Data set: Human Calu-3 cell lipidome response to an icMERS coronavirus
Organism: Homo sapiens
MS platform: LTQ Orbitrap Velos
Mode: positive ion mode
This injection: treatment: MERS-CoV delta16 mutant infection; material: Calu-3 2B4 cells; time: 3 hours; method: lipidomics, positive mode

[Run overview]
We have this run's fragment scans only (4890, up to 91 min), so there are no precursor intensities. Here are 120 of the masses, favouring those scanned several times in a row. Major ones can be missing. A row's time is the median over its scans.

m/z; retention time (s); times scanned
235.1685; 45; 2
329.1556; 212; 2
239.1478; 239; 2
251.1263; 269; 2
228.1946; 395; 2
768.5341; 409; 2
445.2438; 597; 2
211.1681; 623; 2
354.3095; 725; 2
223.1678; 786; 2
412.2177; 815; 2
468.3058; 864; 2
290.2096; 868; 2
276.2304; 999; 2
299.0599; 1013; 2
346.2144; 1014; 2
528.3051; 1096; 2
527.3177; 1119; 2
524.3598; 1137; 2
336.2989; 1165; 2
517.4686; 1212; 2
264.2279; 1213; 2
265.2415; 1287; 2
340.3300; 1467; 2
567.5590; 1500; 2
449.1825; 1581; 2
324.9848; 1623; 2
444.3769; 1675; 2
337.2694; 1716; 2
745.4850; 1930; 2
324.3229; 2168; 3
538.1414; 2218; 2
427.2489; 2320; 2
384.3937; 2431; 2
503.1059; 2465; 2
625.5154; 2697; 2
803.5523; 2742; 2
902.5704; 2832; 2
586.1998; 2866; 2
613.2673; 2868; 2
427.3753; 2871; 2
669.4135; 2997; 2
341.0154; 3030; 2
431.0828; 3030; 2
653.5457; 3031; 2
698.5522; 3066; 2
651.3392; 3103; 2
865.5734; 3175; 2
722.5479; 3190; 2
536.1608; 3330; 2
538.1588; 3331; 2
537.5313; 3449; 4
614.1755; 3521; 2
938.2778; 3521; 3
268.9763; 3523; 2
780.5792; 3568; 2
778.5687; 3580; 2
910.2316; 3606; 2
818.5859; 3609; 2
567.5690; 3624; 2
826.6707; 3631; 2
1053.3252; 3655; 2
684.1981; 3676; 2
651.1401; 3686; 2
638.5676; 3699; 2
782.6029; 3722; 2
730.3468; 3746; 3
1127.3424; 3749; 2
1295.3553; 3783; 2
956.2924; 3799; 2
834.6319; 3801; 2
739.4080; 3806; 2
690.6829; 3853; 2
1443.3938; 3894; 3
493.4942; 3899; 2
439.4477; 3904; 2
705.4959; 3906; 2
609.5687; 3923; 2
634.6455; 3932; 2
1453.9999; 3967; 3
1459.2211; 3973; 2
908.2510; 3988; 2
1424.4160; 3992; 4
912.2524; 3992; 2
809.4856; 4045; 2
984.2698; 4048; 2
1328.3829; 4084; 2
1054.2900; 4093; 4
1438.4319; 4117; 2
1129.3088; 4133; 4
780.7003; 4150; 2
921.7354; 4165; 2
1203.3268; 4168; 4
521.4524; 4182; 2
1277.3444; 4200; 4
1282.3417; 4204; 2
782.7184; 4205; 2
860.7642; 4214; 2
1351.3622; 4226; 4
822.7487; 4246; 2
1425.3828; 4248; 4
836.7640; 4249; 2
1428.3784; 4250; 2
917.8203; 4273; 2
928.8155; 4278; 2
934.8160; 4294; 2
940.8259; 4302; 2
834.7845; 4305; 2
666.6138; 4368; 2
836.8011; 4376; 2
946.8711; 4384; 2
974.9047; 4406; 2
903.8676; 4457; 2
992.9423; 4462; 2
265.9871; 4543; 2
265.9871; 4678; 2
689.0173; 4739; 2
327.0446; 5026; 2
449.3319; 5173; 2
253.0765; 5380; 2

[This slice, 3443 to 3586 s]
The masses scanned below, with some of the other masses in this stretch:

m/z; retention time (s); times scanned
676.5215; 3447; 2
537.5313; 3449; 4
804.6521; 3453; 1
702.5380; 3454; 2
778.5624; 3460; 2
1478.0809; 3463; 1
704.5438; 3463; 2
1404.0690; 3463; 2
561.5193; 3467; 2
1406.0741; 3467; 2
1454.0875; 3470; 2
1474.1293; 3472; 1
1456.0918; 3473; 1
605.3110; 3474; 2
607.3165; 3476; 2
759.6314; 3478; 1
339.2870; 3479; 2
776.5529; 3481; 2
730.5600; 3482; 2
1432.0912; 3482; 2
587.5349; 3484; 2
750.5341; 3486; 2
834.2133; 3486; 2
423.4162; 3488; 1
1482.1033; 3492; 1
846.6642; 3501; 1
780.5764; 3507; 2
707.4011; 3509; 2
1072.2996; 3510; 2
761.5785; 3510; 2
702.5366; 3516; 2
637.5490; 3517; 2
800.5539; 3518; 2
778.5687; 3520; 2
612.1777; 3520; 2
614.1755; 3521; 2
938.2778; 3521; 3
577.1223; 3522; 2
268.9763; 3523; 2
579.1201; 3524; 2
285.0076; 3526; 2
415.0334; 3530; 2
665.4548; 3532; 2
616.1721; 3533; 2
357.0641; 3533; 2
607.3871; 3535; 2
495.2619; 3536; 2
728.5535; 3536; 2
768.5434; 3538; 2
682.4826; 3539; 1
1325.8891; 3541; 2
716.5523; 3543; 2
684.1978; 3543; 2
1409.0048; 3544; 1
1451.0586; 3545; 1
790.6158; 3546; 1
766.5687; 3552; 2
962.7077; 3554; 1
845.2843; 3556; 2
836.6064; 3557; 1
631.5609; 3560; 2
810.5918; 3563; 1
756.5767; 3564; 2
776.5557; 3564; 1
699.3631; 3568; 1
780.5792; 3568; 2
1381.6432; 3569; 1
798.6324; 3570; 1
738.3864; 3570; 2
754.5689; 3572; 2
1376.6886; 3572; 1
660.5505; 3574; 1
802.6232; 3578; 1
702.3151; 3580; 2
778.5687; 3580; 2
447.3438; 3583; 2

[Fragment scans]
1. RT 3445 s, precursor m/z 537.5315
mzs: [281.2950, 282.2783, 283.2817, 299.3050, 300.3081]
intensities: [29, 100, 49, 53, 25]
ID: [M+H]+ of C34H68N2O2; a weak lead is N-[2-(hexadecanoylamino)ethyl]hexadecanamide, CCCCCCCCCCCCCCCC(=O)NCCNC(=O)CCCCCCCCCCCCCCC or something close to it. Confidence 0.68.
Annotated peaks: m/z 281.2950 C18H37N2+; m/z 282.2783 C18H36NO+; m/z 299.3050 C18H39N2O+

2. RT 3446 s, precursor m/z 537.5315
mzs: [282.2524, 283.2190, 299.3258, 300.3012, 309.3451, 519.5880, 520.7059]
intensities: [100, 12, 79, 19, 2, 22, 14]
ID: Best ion formula, uncertain: C34H69N2O2+. A better scan would help confirm this. Some main peaks are unassigned, so the spectrum may be mixed.

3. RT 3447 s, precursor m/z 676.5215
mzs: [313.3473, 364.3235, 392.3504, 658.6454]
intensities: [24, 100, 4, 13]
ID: Best ion formula, uncertain: C37H75NO7P+. A better scan would help confirm this. Confidence 0.80.
Annotated peaks: m/z 392.3504 C25H46NO2+

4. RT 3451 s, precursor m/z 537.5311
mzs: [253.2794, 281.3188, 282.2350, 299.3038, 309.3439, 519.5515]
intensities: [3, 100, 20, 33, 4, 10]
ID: [M+H]+ of C34H68N2O2; a weak lead is N-[2-(hexadecanoylamino)ethyl]hexadecanamide, CCCCCCCCCCCCCCCC(=O)NCCNC(=O)CCCCCCCCCCCCCCC or something close to it. Confidence 0.67. Likely class: Fatty Acyls. A better scan would help confirm this.
Annotated peaks: m/z 281.3188 C20H41+; m/z 299.3038 C18H39N2O+

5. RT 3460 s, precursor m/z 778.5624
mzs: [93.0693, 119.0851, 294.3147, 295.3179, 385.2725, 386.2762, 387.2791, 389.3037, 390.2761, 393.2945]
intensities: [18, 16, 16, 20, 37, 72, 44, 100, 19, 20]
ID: Low-mass fragments fit 119.0851 C9H11+, 93.0693 C7H9+.

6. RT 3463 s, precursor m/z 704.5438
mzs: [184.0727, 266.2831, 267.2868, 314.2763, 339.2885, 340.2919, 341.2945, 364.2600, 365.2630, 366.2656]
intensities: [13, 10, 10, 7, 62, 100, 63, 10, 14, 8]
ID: Best ion formula, uncertain: C39H77NO7P+. The selected precursor is its M+2 isotope peak. Confidence 0.70.

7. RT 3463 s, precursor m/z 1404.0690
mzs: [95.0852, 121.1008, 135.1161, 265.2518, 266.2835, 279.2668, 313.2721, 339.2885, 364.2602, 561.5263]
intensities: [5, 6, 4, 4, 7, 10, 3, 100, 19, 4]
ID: Probably PE O-34:2, C39H76NO7P, as [2M+H]+. This ion alone may not settle the call. Confidence 0.89.
Annotated peaks: m/z 95.0852 C7H11+; m/z 121.1008 C9H13+; m/z 135.1161 C10H15+; m/z 265.2518 C18H33O+; m/z 266.2835 C18H36N+; m/z 279.2668 C19H35O+; m/z 339.2885 C21H39O3+; m/z 364.2602 C18H39NO4P+

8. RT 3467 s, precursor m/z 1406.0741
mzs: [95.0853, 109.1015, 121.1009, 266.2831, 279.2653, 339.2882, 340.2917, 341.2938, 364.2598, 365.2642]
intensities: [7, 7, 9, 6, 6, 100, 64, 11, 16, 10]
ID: Low-mass fragments fit 121.1009 C9H13+, 109.1015 C8H13+, 95.0853 C7H11+.

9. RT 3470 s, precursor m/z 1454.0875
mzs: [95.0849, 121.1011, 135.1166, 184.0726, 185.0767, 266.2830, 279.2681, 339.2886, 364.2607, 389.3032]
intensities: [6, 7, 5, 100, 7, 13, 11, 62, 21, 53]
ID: Low-mass fragments fit 135.1166 C10H15+, 121.1011 C9H13+, 95.0849 C7H11+.

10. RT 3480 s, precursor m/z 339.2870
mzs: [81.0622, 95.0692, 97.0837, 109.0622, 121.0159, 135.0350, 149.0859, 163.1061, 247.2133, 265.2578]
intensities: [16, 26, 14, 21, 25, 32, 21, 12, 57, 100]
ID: Best ion formula, uncertain: C21H39O3+. Some main peaks are unassigned, so the spectrum may be mixed.

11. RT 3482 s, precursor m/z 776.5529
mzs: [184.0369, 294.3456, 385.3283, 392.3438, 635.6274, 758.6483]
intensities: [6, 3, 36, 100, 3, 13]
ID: The ion is C45H79NO7P+. A better scan would help confirm this. Confidence 0.97.
Annotated peaks: m/z 184.0369 C4H11NO5P+; m/z 385.3283 C23H45O4+

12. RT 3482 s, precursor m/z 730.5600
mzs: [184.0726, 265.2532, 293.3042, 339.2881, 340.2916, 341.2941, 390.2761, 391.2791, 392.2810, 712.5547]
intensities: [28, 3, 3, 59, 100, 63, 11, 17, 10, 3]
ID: Best ion formula, uncertain: C41H79NO7P+. The selected precursor is its M+2 isotope peak.

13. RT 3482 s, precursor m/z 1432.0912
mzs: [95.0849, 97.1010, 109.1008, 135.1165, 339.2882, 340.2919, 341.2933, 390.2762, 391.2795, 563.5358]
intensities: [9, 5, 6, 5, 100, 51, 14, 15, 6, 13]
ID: Low-mass fragments fit 109.1008 C8H13+, 97.1010 C7H13+, 95.0849 C7H11+.

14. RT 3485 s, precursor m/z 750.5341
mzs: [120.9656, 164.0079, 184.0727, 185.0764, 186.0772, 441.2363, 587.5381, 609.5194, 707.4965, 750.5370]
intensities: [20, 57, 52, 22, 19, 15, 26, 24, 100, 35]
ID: Best ion formula, uncertain: C41H78NNaO7P+. Confidence 0.86. Likely class: Glycerophospholipids. A better scan would help confirm this.
Annotated peaks: m/z 164.0079 C2H8NNaO4P+; m/z 441.2363 C21H39NaO6P+; m/z 609.5194 C39H70NaO3+; m/z 707.4965 C39H73NaO7P+; m/z 750.5370 C41H78NNaO7P+ precursor

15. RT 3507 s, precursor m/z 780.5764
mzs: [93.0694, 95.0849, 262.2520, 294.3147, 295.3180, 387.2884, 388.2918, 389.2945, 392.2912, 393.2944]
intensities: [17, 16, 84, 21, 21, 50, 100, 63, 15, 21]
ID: Best ion formula, uncertain: C45H81NO7P+. The selected precursor is its M+2 isotope peak. Confidence 0.84.

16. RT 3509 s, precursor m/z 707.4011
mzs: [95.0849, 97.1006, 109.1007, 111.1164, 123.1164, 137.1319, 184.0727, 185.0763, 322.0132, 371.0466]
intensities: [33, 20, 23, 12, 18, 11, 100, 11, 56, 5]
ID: Low-mass fragments fit 137.1319 C10H17+, 123.1164 C9H15+, 111.1164 C8H15+, 109.1007 C8H13+, 97.1006 C7H13+, 95.0849 C7H11+.

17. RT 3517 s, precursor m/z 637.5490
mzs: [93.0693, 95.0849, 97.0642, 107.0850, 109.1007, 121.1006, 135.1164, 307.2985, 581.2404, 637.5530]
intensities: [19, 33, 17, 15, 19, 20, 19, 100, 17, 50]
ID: Best ion formula, uncertain: C43H73O3+.
Annotated peaks: m/z 93.0693 C7H9+; m/z 95.0849 C7H11+; m/z 97.0642 C6H9O+; m/z 107.0850 C8H11+; m/z 109.1007 C8H13+; m/z 121.1006 C9H13+; m/z 135.1164 C10H15+; m/z 307.2985 C21H39O+; m/z 637.5530 C43H73O3+ precursor

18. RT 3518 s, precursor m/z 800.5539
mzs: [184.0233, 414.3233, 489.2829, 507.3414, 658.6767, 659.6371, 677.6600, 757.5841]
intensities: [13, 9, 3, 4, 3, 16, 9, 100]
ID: Best ion formula, uncertain: C45H80NNaO7P+. A better scan would help confirm this.

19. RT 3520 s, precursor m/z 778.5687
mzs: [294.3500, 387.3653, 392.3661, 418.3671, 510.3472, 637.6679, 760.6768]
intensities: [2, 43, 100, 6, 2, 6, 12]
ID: The ion is C45H81NO7P+. Confidence 0.98. Likely class: Glycerophospholipids. A better scan would help confirm this.
Annotated peaks: m/z 418.3671 C27H48NO2+

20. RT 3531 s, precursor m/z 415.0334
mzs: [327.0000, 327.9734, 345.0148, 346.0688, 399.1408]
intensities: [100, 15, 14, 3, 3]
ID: Likely inorganic or metal-containing ion. A better scan would help confirm this. Confidence 0.78.

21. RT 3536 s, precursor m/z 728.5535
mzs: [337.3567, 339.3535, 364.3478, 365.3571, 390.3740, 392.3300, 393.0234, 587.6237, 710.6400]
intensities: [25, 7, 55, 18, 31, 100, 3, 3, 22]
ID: Best ion formula, uncertain: C41H79NO7P+. A better scan would help confirm this. Confidence 0.80.
Annotated peaks: m/z 390.3740 C26H48NO+; m/z 392.3300 C28H42N+

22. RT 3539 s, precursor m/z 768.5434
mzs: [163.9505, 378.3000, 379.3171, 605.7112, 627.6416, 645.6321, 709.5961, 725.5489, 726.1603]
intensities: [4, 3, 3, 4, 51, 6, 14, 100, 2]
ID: The ion is C41H80NNaO8P+. A better scan would help confirm this.

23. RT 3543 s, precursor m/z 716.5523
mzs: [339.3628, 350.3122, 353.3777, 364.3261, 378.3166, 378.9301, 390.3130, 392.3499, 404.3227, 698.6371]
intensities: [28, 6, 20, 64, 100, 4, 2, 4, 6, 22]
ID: The ion is C40H79NO7P+. A better scan would help confirm this.

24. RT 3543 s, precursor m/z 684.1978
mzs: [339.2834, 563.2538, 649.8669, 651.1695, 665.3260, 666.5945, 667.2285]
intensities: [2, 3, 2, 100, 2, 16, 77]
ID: Likely siloxane background ion. A better scan would help confirm this. Confidence 0.93.

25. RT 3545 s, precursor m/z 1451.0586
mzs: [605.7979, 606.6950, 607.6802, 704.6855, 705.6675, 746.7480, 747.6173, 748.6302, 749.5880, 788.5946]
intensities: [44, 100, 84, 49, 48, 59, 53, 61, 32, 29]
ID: Best ion formula, uncertain: C79H154NO17P2+. Some main peaks are unassigned, so the spectrum may be mixed.

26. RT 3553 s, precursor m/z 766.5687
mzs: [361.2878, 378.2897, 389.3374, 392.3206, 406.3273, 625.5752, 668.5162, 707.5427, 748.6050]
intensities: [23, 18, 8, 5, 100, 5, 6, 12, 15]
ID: Best ion formula, uncertain: C44H81NO7P+.

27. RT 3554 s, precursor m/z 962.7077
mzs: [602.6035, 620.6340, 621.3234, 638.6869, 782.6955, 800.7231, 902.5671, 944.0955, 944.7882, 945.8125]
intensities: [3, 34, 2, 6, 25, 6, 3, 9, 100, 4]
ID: Best ion formula, uncertain: C52H100NO14+. A better scan would help confirm this. Some main peaks are unassigned, so the spectrum may be mixed.

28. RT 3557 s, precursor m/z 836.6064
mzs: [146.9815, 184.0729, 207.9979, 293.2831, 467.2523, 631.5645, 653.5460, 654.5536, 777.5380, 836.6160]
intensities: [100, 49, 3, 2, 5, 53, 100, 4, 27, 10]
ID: Ion C46H88NNaO8P+, likely [M+Na]+ of C46H88NO8P; structure open. A better scan would help confirm this. Confidence 0.71.
Annotated peaks: m/z 146.9815 C2H5NaO4P+; m/z 467.2523 C23H41NaO6P+; m/z 777.5380 C43H79NaO8P+; m/z 836.6160 C46H88NNaO8P+ precursor

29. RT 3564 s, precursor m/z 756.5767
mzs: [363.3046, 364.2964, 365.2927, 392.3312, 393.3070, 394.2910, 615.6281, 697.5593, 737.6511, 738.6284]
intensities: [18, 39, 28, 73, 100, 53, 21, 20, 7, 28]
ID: Best ion formula, uncertain: C43H81NO7P+. The selected precursor is its M+2 isotope peak.

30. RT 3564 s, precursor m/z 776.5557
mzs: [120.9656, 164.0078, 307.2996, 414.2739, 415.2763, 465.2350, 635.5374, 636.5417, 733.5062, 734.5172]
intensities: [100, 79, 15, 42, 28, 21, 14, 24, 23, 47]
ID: Best ion formula, uncertain: C45H79NO7P+. A better scan would help confirm this.

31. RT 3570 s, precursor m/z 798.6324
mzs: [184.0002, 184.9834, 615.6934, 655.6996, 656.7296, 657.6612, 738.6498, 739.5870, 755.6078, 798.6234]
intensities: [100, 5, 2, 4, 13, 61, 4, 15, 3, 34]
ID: Best ion formula, uncertain: C46H89NO7P+. A better scan would help confirm this. Confidence 0.70.
Annotated peaks: m/z 184.0002 C3H7NO6P+; m/z 184.9834 C3H6O7P+; m/z 739.5870 C43H82NO6P+•

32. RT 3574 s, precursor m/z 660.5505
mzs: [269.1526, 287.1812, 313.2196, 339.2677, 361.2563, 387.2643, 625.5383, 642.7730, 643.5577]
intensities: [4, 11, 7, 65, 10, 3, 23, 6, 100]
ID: Best ion formula, uncertain: C41H74NO5+. A better scan would help confirm this.

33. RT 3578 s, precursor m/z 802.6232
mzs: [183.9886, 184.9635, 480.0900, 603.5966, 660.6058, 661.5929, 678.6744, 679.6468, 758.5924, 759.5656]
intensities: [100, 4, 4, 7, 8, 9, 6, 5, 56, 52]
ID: Best ion formula, uncertain: C45H89NO8P+. A better scan would help confirm this.

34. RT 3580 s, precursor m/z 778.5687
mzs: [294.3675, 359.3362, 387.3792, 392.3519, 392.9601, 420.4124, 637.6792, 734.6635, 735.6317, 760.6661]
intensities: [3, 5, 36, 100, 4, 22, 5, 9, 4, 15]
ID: A weak lead: PE 40:4, C45H82NO8P, [M+H-H2O]+. A better scan would help confirm this. Confidence 0.66.
Annotated peaks: m/z 392.3519 C25H46NO2+

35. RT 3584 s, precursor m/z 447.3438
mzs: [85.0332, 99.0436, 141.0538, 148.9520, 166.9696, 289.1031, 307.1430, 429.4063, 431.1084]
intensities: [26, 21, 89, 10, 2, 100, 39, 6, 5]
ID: Best ion formula, uncertain: C28H47O4+. Some main peaks are unassigned, so the spectrum may be mixed.

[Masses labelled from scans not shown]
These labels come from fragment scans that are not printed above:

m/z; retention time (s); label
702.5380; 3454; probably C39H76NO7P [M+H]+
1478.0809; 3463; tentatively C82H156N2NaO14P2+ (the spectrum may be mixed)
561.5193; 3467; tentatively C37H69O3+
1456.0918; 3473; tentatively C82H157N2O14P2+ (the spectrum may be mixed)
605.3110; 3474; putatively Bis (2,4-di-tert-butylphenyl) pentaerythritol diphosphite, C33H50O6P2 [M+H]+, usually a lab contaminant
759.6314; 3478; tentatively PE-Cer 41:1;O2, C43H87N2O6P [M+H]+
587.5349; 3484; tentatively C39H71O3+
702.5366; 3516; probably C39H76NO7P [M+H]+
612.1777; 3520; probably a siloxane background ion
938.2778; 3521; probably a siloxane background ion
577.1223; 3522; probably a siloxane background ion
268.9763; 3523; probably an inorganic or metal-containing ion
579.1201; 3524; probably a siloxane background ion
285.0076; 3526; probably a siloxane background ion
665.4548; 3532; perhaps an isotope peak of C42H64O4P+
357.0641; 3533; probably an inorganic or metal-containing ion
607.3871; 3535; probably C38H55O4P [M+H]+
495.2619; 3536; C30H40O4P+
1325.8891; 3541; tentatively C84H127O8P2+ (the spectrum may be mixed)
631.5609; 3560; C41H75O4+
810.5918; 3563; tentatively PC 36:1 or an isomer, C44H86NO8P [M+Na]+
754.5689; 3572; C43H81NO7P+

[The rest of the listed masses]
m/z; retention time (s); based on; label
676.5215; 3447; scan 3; tentatively C37H75NO7P+
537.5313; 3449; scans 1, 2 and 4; tentatively N-[2-(hexadecanoylamino)ethyl]hexadecanamide or an isomer, C34H68N2O2 [M+H]+, usually a lab contaminant
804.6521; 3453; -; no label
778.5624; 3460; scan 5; no label
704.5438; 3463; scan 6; perhaps an isotope peak of C39H77NO7P+
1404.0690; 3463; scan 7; likely PE O-34:2, C39H76NO7P [2M+H]+
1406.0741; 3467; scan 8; no label
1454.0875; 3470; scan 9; no label
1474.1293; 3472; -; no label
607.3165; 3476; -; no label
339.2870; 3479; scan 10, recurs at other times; tentatively C21H39O3+ (the spectrum may be mixed) (perhaps background, or a peak's tail)
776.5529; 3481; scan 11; probably C45H79NO7P+
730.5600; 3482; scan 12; perhaps an isotope peak of C41H79NO7P+
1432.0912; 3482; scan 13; no label
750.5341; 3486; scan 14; tentatively C41H78NNaO7P+
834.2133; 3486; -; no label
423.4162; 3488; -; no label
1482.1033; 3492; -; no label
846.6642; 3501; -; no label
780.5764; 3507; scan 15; perhaps an isotope peak of C45H81NO7P+
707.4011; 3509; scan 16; no label
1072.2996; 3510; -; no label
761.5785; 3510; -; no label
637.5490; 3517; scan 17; tentatively C43H73O3+
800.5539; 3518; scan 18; tentatively C45H80NNaO7P+
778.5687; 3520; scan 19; probably C45H81NO7P+
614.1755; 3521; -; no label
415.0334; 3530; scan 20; probably an inorganic or metal-containing ion
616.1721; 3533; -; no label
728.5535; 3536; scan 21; tentatively C41H79NO7P+
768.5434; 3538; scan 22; probably C41H80NNaO8P+
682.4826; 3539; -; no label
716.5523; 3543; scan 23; probably C40H79NO7P+
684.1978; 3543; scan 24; probably a siloxane background ion
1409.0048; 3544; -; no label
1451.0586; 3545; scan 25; tentatively C79H154NO17P2+ (the spectrum may be mixed)
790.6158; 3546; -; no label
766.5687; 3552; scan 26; tentatively C44H81NO7P+
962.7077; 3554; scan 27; tentatively C52H100NO14+ (the spectrum may be mixed)
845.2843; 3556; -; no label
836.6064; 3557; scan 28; probably C46H88NO8P [M+Na]+
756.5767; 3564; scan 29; perhaps an isotope peak of C43H81NO7P+
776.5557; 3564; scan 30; tentatively C45H79NO7P+
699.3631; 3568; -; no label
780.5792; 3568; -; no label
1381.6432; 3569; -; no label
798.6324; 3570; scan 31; tentatively C46H89NO7P+
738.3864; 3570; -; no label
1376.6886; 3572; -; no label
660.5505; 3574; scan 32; tentatively C41H74NO5+
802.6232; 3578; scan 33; tentatively C45H89NO8P+
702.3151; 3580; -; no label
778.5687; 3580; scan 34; tentatively PE 40:4, C45H82NO8P [M+H-H2O]+
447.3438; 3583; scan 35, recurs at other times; tentatively C28H47O4+ (the spectrum may be mixed) (perhaps background, or a peak's tail)